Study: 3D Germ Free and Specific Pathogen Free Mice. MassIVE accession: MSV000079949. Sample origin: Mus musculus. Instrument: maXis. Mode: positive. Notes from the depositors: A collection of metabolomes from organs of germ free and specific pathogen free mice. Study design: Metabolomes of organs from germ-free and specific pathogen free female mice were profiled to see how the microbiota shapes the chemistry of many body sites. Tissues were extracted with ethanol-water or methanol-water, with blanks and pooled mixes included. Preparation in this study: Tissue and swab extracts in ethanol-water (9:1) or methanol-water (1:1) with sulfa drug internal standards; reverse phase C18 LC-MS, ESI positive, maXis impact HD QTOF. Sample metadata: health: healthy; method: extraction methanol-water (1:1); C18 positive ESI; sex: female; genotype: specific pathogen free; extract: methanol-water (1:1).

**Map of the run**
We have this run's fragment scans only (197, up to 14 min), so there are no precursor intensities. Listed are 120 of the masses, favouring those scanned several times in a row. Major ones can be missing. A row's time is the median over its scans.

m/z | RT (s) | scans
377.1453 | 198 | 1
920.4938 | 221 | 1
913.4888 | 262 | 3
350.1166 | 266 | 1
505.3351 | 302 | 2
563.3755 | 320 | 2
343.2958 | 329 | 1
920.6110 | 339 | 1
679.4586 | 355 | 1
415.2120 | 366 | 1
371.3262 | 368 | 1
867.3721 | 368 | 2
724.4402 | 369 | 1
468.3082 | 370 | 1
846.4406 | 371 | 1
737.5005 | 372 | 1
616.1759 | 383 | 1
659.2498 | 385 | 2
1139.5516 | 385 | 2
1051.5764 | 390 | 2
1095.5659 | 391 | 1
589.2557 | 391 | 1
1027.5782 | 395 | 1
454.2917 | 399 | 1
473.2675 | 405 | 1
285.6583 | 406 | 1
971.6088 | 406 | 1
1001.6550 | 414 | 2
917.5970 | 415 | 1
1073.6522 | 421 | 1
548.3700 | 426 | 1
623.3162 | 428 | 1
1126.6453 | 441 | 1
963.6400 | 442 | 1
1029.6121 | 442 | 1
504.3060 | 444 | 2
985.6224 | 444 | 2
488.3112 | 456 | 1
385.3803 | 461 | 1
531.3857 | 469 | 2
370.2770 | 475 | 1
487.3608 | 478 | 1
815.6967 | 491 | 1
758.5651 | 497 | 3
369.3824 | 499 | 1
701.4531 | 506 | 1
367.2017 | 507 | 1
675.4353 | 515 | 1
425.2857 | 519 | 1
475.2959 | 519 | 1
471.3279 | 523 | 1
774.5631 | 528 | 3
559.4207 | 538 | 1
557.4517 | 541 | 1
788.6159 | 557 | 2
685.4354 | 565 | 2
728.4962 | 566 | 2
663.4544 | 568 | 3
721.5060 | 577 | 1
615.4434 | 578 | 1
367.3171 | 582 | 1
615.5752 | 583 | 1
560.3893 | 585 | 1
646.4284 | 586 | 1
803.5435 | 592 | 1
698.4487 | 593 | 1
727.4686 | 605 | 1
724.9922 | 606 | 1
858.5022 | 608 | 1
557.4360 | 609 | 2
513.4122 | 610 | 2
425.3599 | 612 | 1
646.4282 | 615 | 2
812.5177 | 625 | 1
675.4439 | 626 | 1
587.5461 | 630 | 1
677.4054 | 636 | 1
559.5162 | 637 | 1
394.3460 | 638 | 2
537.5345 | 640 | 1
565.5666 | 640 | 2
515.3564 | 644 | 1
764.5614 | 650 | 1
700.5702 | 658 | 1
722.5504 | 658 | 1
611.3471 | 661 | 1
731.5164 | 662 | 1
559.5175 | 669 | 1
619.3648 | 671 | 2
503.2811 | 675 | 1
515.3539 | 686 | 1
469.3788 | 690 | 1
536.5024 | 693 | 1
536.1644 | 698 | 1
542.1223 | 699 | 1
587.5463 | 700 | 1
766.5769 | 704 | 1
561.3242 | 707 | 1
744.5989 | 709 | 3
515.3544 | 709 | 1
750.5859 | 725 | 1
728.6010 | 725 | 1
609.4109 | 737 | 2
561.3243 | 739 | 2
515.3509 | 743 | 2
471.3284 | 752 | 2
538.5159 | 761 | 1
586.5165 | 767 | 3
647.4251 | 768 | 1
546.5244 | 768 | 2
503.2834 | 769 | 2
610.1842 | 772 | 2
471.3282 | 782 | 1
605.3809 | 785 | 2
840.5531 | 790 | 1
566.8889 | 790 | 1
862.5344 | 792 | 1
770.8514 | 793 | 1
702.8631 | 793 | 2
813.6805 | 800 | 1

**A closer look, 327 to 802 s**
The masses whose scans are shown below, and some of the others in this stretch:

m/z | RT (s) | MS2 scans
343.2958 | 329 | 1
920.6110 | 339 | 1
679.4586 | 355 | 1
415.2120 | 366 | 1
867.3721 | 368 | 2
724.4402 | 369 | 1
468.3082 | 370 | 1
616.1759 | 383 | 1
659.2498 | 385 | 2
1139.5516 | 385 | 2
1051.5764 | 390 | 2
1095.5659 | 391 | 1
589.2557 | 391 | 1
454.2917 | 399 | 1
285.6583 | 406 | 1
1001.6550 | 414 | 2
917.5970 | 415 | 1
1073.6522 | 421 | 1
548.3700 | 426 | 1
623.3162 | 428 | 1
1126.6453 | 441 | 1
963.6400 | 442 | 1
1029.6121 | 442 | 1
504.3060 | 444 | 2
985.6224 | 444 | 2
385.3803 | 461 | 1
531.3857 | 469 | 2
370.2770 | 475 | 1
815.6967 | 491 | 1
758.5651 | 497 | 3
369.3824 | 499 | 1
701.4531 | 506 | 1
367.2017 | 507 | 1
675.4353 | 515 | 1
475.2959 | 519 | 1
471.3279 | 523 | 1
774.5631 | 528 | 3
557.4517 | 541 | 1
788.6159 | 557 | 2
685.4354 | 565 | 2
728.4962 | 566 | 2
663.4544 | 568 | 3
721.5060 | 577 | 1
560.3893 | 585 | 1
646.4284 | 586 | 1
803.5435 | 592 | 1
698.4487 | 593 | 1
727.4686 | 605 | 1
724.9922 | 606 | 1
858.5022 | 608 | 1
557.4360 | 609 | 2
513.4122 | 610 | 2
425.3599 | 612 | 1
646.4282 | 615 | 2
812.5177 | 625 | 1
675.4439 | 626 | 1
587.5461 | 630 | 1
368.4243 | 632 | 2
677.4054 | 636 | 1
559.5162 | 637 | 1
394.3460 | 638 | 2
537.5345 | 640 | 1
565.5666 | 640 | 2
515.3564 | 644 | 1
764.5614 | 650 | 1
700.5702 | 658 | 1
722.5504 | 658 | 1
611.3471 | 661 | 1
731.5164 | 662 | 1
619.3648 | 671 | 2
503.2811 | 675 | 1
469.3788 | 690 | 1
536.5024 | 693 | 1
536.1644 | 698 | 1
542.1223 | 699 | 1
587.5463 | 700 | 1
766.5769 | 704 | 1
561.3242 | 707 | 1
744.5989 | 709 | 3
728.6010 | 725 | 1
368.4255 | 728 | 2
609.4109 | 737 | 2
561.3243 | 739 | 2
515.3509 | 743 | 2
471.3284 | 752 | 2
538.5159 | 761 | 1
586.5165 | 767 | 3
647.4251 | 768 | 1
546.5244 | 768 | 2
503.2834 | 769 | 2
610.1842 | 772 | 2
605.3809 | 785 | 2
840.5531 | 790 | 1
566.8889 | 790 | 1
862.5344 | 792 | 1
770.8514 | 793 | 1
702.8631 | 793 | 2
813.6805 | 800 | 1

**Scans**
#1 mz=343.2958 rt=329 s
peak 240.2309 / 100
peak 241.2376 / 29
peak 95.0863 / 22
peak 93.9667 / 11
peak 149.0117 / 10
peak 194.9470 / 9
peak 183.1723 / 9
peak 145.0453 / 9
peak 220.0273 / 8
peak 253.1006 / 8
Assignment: Composition C19H39N2O3+; not identified further. Estimated probability 0.99. Class: Carboxylic acids and derivatives.
Peak assignments: 95.0863 C7H11+; 240.2309 C15H30NO+

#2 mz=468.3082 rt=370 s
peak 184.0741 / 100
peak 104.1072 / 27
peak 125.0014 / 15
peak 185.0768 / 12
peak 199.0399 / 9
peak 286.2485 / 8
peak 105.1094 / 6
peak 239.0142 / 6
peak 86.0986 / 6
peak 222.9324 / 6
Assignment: Level 3: LPC 14:0 | C22H46NO7P | [M+H]+.
Peak assignments: 104.1072 C5H14NO+; 184.0741 C5H15NO4P+

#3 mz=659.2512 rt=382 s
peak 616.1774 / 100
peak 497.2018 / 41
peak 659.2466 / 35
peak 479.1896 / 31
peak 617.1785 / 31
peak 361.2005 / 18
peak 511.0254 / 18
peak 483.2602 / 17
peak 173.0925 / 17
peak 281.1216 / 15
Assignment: Losses from the precursor: C6H10O5 to 497.2018, C6H12O6 to 479.1896.

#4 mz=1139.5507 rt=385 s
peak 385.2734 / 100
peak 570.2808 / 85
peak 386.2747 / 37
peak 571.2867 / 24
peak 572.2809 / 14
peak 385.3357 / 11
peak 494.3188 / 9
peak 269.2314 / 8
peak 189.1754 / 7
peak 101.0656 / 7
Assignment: Tentatively the lipid LPS 22:6 (C28H44NO9P, [2M+H]+). Another ion of the same compound would help confirm this. Estimated probability 0.58.

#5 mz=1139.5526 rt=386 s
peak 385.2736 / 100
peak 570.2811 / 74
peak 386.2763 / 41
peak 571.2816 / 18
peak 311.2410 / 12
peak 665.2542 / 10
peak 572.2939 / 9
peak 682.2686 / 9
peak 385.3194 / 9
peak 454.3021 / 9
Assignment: Likely the lipid LPS 22:6 (C28H44NO9P, [2M+H]+). Another ion of the same compound would help confirm this. Estimated probability 0.71.
Peak assignments: 385.3194 C25H41N2O+

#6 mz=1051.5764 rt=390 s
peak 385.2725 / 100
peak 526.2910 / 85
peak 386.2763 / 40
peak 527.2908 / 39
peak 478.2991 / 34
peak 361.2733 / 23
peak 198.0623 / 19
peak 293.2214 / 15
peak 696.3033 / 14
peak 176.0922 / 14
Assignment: Tentative composition C54H89N2O14P2+. A better scan would help confirm this. Estimated probability 0.81.
Peak assignments: 176.0922 C7H14NO4+; 198.0623 C8H10N2O4+•; 293.2214 C17H29N2O2+; 361.2733 C23H37O3+

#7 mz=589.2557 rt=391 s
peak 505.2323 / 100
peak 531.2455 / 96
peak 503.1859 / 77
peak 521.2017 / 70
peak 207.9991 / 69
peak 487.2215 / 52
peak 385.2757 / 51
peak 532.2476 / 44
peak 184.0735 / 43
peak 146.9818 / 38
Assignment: Unassigned.

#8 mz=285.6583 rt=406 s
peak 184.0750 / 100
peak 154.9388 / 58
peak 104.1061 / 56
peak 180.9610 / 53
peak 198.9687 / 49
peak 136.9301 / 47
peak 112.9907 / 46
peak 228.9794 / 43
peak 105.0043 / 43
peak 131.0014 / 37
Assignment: No confident match or formula.

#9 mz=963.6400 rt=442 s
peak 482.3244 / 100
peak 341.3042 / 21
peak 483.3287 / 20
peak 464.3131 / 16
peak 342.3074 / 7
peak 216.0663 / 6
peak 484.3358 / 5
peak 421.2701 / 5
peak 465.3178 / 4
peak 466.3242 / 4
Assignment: Composition C46H97N2O14P2+; not identified further. Estimated probability 0.95. Class: Glycerophospholipids.
Peak assignments: 216.0663 C12H10NO3+; 341.3042 C21H41O3+

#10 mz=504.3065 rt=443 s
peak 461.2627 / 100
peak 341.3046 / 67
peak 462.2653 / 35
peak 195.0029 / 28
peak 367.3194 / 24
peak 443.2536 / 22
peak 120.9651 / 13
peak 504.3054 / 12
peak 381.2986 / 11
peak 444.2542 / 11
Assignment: Tentatively the lipid LPE 18:0 (C23H48NO7P, [M+Na]+). Estimated probability 0.61.
Peak assignments: 195.0029 C3H9NaO6P+; 341.3046 C21H41O3+; 367.3194 C21H44NaO3+; 381.2986 C21H42NaO4+; 443.2536 C21H41NaO6P+ (C2H7NO lost); 461.2627 C21H43NaO7P+ (C2H5N lost); 504.3054 C23H48NNaO7P+ precursor

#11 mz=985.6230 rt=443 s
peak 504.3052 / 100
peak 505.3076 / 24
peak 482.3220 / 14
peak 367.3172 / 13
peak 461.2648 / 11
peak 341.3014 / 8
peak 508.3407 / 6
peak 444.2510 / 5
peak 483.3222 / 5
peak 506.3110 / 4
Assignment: Elutes with scan 10, and together they fit one molecule, C23H48NO7P, as [M+Na]+ there and [2M+Na]+ here. The ion is then C46H96N2NaO14P2+.
Peak assignments: 367.3172 C21H44NaO3+

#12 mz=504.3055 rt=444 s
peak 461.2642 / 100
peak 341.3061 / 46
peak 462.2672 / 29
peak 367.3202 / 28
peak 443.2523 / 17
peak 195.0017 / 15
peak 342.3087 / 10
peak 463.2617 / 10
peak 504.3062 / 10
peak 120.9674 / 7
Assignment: Composition C23H48NNaO7P+; not identified further. Estimated probability 1.00. Class: Glycerophospholipids.
Peak assignments: 195.0017 C3H9NaO6P+; 341.3061 C21H41O3+; 367.3202 C21H44NaO3+; 443.2523 C21H41NaO6P+ (C2H7NO lost); 461.2642 C21H43NaO7P+ (C2H5N lost); 504.3062 C23H48NNaO7P+ precursor

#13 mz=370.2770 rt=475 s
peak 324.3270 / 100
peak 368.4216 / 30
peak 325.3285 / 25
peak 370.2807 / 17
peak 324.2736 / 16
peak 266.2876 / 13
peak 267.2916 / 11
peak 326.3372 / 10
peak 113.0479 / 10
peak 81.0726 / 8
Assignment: Losses from the precursor: CH2O2 to 324.2736.

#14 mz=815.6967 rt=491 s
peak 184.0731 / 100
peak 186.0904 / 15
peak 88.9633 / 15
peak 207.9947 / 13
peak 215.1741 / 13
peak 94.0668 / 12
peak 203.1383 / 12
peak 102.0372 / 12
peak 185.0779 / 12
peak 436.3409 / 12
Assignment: Fragments are those of a sphingomyelin. Mass fits SM 42:1;O2, C47H95N2O6P, as [M+H]+.
Peak assignments: 184.0731 C5H15NO4P+; 186.0904 C12H12NO+; 203.1383 C9H19N2O3+; 215.1741 C11H23N2O2+

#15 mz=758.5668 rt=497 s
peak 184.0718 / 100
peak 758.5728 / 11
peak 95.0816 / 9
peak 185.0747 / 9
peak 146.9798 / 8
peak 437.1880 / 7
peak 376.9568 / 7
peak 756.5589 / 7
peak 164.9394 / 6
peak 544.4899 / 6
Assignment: Composition C42H81NO8P+; not identified further.

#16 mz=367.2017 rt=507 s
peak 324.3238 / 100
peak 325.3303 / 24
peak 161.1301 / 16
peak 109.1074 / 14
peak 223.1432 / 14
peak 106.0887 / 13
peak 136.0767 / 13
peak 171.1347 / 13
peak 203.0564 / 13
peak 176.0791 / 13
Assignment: Small ions: 136.0767 C8H10NO+.

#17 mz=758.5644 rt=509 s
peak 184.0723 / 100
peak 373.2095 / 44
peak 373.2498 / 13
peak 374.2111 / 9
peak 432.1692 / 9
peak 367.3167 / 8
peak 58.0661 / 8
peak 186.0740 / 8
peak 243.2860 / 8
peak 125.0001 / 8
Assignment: Tentative composition C42H81NO8P+. Estimated probability 0.58.
Peak assignments: 58.0661 C3H8N+; 125.0001 C2H6O4P+; 184.0723 C5H15NO4P+; 373.2498 C20H38O4P+

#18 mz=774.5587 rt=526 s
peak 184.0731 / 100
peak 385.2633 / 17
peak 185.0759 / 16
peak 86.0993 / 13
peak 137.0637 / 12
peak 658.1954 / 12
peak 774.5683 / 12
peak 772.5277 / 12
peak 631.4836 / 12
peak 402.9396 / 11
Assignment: Tentative composition C42H81NO9P+. A better scan would help confirm this. Estimated probability 0.72.
Peak assignments: 184.0731 C5H15NO4P+; 631.4836 C39H68O4P+; 774.5683 C42H81NO9P+ precursor

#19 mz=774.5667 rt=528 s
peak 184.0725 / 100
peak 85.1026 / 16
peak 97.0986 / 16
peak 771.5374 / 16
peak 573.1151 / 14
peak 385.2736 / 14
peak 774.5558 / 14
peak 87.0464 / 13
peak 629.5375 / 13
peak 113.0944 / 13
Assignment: Tentative composition C42H81NO9P+. A better scan would help confirm this. Estimated probability 0.72.
Peak assignments: 184.0725 C5H15NO4P+; 774.5558 C42H81NO9P+ precursor

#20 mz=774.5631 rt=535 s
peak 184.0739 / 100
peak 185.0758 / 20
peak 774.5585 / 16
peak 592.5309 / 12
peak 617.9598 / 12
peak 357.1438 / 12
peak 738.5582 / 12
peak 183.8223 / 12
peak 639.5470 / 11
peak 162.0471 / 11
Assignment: Ion C42H81NO9P+, likely [M+H]+ of C42H80NO9P; structure open. Estimated probability 0.79. Class: Glycerophospholipids.
Peak assignments: 184.0739 C5H15NO4P+; 592.5309 C37H70NO4+; 639.5470 C39H76O4P+; 774.5585 C42H81NO9P+ precursor

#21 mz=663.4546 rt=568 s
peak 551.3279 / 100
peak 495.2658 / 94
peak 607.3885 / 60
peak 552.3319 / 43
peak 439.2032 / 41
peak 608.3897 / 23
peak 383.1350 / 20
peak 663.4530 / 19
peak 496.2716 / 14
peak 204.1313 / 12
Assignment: Tentatively Tris(2,4-di-tert-butylphenyl)phosphate, CC(C)(C)c1ccc(OP(=O)(Oc2ccc(C(C)(C)C)cc2C(C)(C)C)Oc2ccc(C(C)(C)C)cc2C(C)(C)C)c(C(C)(C)C)c1 or a related isomer (C42H63O4P, [M+H]+). Estimated probability 0.58. Class: Organic phosphoric acids and derivatives.
Peak assignments: 439.2032 C26H32O4P+; 495.2658 C30H40O4P+; 551.3279 C34H48O4P+; 607.3885 C38H56O4P+ (C4H8 lost); 663.4530 C42H64O4P+ precursor
Possible structures for C42H63O4P [M+H]+ (probability): Tris(2,4-di-tert-butylphenyl)phosphate, CC(C)(C)c1ccc(OP(=O)(Oc2ccc(C(C)(C)C)cc2C(C)(C)C)Oc2ccc(C(C)(C)C)cc2C(C)(C)C)c(C(C)(C)C)c1: 0.21; tris(2,6-ditert-butylphenyl) phosphate, CC(C)(C)c1cccc(C(C)(C)C)c1OP(=O)(Oc1c(C(C)(C)C)cccc1C(C)(C)C)Oc1c(C(C)(C)C)cccc1C(C)(C)C: 0.04; none of these: 0.75

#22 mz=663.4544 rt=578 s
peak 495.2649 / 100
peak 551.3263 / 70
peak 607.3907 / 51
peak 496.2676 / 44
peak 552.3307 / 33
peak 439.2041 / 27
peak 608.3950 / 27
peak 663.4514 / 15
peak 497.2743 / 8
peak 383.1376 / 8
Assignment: [M+H]+ of C42H63O4P, probably Tris(2,4-di-tert-butylphenyl)phosphate, CC(C)(C)c1ccc(OP(=O)(Oc2ccc(C(C)(C)C)cc2C(C)(C)C)Oc2ccc(C(C)(C)C)cc2C(C)(C)C)c(C(C)(C)C)c1. Estimated probability 0.81. Class: Organic phosphoric acids and derivatives.
Peak assignments: 439.2041 C26H32O4P+; 495.2649 C30H40O4P+; 551.3263 C34H48O4P+; 607.3907 C38H56O4P+ (C4H8 lost); 608.3950 C38H57O4P+•; 663.4514 C42H64O4P+ precursor
Possible structures for C42H63O4P [M+H]+ (probability): Tris(2,4-di-tert-butylphenyl)phosphate, CC(C)(C)c1ccc(OP(=O)(Oc2ccc(C(C)(C)C)cc2C(C)(C)C)Oc2ccc(C(C)(C)C)cc2C(C)(C)C)c(C(C)(C)C)c1: 0.81; none of these: 0.19

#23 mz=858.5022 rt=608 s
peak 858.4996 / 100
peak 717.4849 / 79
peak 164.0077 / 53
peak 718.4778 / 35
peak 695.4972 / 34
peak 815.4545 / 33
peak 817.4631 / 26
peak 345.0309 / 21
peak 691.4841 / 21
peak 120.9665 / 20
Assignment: Likely the lipid PE 44:12 (C49H74NO8P, [M+Na]+). Another ion of the same compound would help confirm this. Estimated probability 0.72.
Peak assignments: 164.0077 C2H8NNaO4P+; 717.4849 C47H66NaO4+; 815.4545 C46H67NNaO8P+•; 817.4631 C46H69NNaO8P+•; 858.4996 C49H74NNaO8P+ precursor

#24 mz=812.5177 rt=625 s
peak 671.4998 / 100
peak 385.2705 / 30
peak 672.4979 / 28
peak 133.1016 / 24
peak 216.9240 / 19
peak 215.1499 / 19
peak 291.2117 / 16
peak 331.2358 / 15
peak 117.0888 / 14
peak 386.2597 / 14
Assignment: The ion is best explained as C47H75NO8P+.
Peak assignments: 133.1016 C10H13+; 291.2117 C22H27+; 385.2705 C18H42O6P+

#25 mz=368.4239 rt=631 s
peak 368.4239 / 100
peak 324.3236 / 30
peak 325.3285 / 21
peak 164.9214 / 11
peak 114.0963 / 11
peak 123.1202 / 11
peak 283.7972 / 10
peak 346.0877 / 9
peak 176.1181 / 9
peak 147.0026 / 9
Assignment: Tentative composition C25H54N+. A better scan would help confirm this.

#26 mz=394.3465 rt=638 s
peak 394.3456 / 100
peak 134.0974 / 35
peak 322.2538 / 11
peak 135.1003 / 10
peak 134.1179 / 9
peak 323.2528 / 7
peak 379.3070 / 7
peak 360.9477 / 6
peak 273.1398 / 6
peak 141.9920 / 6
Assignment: Composition C28H44N+; not identified further. A better scan would help confirm this.

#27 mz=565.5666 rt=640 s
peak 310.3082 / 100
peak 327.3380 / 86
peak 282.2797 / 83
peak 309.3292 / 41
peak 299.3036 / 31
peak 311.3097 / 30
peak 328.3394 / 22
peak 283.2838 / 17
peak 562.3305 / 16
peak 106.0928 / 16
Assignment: Ion C36H73N2O2+, likely [M+H]+ of C36H72N2O2; structure open.

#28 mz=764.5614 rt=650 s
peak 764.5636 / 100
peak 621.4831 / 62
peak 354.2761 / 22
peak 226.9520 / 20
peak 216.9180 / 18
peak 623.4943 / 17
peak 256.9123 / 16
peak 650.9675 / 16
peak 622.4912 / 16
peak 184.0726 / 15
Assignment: Tentative composition C42H79NNaO9+. Another ion of the same compound would help confirm this.

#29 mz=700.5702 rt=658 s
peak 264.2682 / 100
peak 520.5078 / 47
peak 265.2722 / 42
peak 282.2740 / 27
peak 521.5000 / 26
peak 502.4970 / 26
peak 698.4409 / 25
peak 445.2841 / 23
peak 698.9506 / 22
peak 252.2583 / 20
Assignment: [M+H]+ of HexCer 18:1;O2/16:0, C40H77NO8 (rule-based lipid annotation).
Peak assignments: 264.2682 C18H34N+; 502.4970 C34H64NO+; 520.5078 C34H66NO2+

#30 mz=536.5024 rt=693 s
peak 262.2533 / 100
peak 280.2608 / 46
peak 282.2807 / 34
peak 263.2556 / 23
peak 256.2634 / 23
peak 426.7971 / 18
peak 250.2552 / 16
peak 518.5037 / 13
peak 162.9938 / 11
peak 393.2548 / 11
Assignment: Tentatively the lipid Cer 34:2;O2 (C34H65NO3, [M+H]+).

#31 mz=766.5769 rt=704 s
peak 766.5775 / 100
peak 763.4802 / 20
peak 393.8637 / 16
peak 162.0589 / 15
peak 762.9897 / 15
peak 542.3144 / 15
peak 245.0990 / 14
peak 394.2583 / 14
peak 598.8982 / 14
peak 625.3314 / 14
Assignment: Tentative composition C42H81NNaO9+. Another ion of the same compound would help confirm this. Much of the strong signal is not assigned to this ion.

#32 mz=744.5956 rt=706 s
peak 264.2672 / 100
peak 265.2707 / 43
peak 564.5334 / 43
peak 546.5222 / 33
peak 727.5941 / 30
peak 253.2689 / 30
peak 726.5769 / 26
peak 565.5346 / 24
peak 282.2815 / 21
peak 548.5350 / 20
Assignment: Tentatively the lipid HexCer 36:1;O3 (C42H81NO9, [M+H]+).

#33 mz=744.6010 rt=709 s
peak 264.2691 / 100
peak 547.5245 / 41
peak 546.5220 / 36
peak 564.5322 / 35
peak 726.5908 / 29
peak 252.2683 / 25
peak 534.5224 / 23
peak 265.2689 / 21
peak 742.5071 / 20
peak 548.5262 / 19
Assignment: Tentative composition C42H82NO9+. A better scan would help confirm this.

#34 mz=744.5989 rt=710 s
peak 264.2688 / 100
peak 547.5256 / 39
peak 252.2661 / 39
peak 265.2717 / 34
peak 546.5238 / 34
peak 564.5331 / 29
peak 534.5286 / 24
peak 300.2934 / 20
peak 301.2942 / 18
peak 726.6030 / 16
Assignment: Ion C42H82NO9+, likely [M+H]+ of C42H81NO9; structure open.

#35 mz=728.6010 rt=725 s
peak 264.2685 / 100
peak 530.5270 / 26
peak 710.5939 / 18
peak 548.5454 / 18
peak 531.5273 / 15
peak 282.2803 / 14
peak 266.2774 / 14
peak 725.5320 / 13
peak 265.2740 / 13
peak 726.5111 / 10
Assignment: [M+H]+ of HexCer 18:1;O2/18:0, C42H81NO8 (rule-based lipid annotation).
Peak assignments: 264.2685 C18H34N+; 282.2803 C18H36NO+; 530.5270 C36H68NO+; 710.5939 C42H80NO7+ (H2O lost)

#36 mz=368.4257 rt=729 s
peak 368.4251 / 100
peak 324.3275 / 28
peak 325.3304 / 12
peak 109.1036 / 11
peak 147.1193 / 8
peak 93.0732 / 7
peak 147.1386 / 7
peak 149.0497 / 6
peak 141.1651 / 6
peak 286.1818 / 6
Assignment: Tentative composition C25H54N+. A better scan would help confirm this.

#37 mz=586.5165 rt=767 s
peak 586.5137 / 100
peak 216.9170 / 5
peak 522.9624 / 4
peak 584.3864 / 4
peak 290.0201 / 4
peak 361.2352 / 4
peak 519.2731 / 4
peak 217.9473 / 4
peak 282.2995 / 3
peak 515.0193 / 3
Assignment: Tentative composition C36H69NNaO3+. Another ion of the same compound would help confirm this.

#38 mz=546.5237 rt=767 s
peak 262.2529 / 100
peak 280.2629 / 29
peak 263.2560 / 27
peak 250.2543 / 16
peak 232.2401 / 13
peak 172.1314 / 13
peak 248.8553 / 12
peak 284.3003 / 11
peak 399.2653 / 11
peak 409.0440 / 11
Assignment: Tentatively the lipid Cer 36:2;O2 (C36H69NO3, [M+H-H2O]+). Estimated probability 0.64.
Peak assignments: 250.2543 C17H32N+; 262.2529 C18H32N+; 280.2629 C18H34NO+

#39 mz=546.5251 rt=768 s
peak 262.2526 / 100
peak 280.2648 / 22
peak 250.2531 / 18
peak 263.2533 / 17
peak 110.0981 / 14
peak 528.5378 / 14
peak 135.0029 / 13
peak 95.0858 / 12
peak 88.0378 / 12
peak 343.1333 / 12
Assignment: Ion C36H68NO2+, likely [M+H-H2O]+ of C36H69NO3; structure open.

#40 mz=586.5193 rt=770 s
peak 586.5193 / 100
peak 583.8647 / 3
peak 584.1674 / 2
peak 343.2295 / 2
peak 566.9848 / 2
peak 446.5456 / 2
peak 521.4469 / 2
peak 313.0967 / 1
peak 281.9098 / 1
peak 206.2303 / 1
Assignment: Tentative composition C36H69NNaO3+. Another ion of the same compound would help confirm this.

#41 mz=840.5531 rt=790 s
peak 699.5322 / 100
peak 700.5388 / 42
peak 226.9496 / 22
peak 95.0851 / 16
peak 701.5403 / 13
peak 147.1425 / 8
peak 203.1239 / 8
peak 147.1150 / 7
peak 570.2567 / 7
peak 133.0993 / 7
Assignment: Level 3: PE 44:10 | C49H78NO8P | [M+H]+.
Peak assignments: 95.0851 C7H11+

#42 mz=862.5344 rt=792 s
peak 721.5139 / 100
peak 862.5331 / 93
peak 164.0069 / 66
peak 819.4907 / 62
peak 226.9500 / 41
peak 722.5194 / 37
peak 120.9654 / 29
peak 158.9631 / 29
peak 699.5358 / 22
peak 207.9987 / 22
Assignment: Elutes with scan 41, and together they fit one molecule, C49H78NO8P, as [M+H]+ there and [M+Na]+ here. So this ion is probably C49H78NNaO8P+.

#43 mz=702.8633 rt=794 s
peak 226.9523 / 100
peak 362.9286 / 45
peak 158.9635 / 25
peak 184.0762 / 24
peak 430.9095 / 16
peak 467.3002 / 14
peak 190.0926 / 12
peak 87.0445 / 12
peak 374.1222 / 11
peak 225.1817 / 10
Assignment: Likely salt cluster ion. A better scan would help confirm this. Estimated probability 0.89.

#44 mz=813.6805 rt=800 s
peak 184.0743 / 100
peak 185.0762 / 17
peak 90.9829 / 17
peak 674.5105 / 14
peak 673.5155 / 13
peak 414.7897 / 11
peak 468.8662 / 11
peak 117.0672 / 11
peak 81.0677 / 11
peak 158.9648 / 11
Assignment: Level 3: SM 42:2;O2 | C47H93N2O6P | [M+H]+.
Peak assignments: 184.0743 C5H15NO4P+

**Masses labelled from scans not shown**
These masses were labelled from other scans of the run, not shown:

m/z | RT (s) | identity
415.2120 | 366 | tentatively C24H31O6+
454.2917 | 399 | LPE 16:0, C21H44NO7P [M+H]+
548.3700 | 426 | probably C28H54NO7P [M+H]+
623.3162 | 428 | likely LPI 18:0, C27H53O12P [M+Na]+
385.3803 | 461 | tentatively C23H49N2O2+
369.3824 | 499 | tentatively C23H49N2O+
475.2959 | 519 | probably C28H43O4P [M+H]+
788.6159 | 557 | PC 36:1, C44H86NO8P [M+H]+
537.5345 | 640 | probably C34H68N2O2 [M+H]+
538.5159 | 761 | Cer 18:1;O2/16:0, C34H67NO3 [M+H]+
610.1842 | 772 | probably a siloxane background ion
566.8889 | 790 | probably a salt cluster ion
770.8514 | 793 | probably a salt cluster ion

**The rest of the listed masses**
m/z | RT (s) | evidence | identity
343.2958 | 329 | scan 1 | C19H39N2O3+
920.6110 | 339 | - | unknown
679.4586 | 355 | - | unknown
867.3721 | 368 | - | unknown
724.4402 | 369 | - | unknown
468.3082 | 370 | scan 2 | LPC 14:0, C22H46NO7P [M+H]+
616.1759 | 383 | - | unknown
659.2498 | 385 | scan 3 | unknown
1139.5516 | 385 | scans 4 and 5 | likely LPS 22:6, C28H44NO9P [2M+H]+
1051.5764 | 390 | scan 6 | tentatively C54H89N2O14P2+
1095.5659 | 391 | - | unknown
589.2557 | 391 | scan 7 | unknown
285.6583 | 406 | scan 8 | unknown
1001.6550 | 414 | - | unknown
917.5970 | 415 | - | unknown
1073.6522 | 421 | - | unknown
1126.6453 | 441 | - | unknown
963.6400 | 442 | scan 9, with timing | probably [2M+H]+ of the molecule that gives 504.3060 (tentatively LPE 18:0)
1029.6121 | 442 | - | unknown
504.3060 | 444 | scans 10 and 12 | tentatively LPE 18:0, C23H48NO7P [M+Na]+
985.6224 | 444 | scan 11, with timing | probably [2M+Na]+ of the molecule that gives 504.3060 (tentatively LPE 18:0)
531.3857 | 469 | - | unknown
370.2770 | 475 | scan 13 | unknown
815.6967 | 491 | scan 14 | SM 42:1;O2, C47H95N2O6P [M+H]+
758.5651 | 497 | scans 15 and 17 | probably C42H81NO8P+
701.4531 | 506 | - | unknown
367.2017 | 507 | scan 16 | unknown
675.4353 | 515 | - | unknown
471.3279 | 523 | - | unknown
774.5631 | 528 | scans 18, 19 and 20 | probably C42H80NO9P [M+H]+
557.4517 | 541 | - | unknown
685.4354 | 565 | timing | probably [M+Na]+ of the molecule that gives 663.4544 (likely Tris(2,4-di-tert-butylphenyl)phosphate), usually a lab contaminant
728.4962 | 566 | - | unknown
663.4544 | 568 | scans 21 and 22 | likely Tris(2,4-di-tert-butylphenyl)phosphate, C42H63O4P [M+H]+, usually a lab contaminant
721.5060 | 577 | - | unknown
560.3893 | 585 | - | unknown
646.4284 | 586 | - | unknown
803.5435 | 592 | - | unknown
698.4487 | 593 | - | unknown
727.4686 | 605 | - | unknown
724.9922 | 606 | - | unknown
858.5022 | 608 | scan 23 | likely PE 44:12, C49H74NO8P [M+Na]+
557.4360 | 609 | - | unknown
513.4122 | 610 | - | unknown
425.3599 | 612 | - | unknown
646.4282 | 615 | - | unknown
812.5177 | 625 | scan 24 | C47H75NO8P+
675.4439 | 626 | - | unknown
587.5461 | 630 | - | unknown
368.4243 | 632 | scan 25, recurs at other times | tentatively C25H54N+ (perhaps background, or a peak's tail)
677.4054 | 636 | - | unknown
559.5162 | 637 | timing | probably [M+Na]+ of the molecule that gives 537.5345 (C34H68N2O2)
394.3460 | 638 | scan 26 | probably C28H44N+
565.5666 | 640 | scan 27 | probably C36H72N2O2 [M+H]+
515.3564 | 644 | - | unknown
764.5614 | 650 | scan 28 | tentatively C42H79NNaO9+
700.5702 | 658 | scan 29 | HexCer 18:1;O2/16:0, C40H77NO8 [M+H]+
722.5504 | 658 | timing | probably [M+Na]+ of the molecule that gives 700.5702 (HexCer 18:1;O2/16:0)
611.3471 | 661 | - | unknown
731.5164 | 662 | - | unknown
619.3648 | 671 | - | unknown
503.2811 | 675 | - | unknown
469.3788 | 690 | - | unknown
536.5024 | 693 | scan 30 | tentatively Cer 34:2;O2, C34H65NO3 [M+H]+
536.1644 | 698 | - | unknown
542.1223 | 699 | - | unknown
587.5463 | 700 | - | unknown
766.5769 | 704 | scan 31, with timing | probably [M+Na]+ of the molecule that gives 744.5989 (tentatively HexCer 36:1;O3)
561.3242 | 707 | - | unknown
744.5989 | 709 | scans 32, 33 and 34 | tentatively HexCer 36:1;O3, C42H81NO9 [M+H]+
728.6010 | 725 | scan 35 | HexCer 18:1;O2/18:0, C42H81NO8 [M+H]+
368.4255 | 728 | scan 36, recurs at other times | tentatively C25H54N+ (perhaps background, or a peak's tail)
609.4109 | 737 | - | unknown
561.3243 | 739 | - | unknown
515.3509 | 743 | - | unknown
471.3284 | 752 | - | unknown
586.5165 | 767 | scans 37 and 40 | tentatively C36H69NNaO3+
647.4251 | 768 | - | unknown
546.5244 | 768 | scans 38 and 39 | tentatively Cer 36:2;O2, C36H69NO3 [M+H-H2O]+
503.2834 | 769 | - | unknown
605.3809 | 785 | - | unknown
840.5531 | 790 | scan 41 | PE 44:10, C49H78NO8P [M+H]+
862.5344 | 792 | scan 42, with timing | probably [M+Na]+ of the molecule that gives 840.5531 (PE 44:10)
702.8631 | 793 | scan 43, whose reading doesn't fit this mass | unknown
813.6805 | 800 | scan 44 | SM 42:2;O2, C47H93N2O6P [M+H]+

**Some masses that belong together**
- At 444 s, 3 masses probably come from one molecule, tentatively LPE 18:0 (C23H48NO7P): 504.3060 [M+Na]+, 963.6400 [2M+H]+ and 985.6224 [2M+Na]+.
- At 568 s, 2 masses probably come from one molecule, likely Tris(2,4-di-tert-butylphenyl)phosphate (C42H63O4P), usually a lab contaminant: 663.4544 [M+H]+ and 685.4354 [M+Na]+.
- At 640 s, 2 masses probably come from one molecule, C34H68N2O2: 537.5345 [M+H]+ and 559.5162 [M+Na]+.
- At 658 s, 2 masses probably come from one molecule, HexCer 18:1;O2/16:0 (C40H77NO8): 700.5702 [M+H]+ and 722.5504 [M+Na]+.
- At 709 s, 2 masses probably come from one molecule, tentatively HexCer 36:1;O3 (C42H81NO9): 744.5989 [M+H]+ and 766.5769 [M+Na]+.
- At 790 s, 2 masses probably come from one molecule, PE 44:10 (C49H78NO8P): 840.5531 [M+H]+ and 862.5344 [M+Na]+.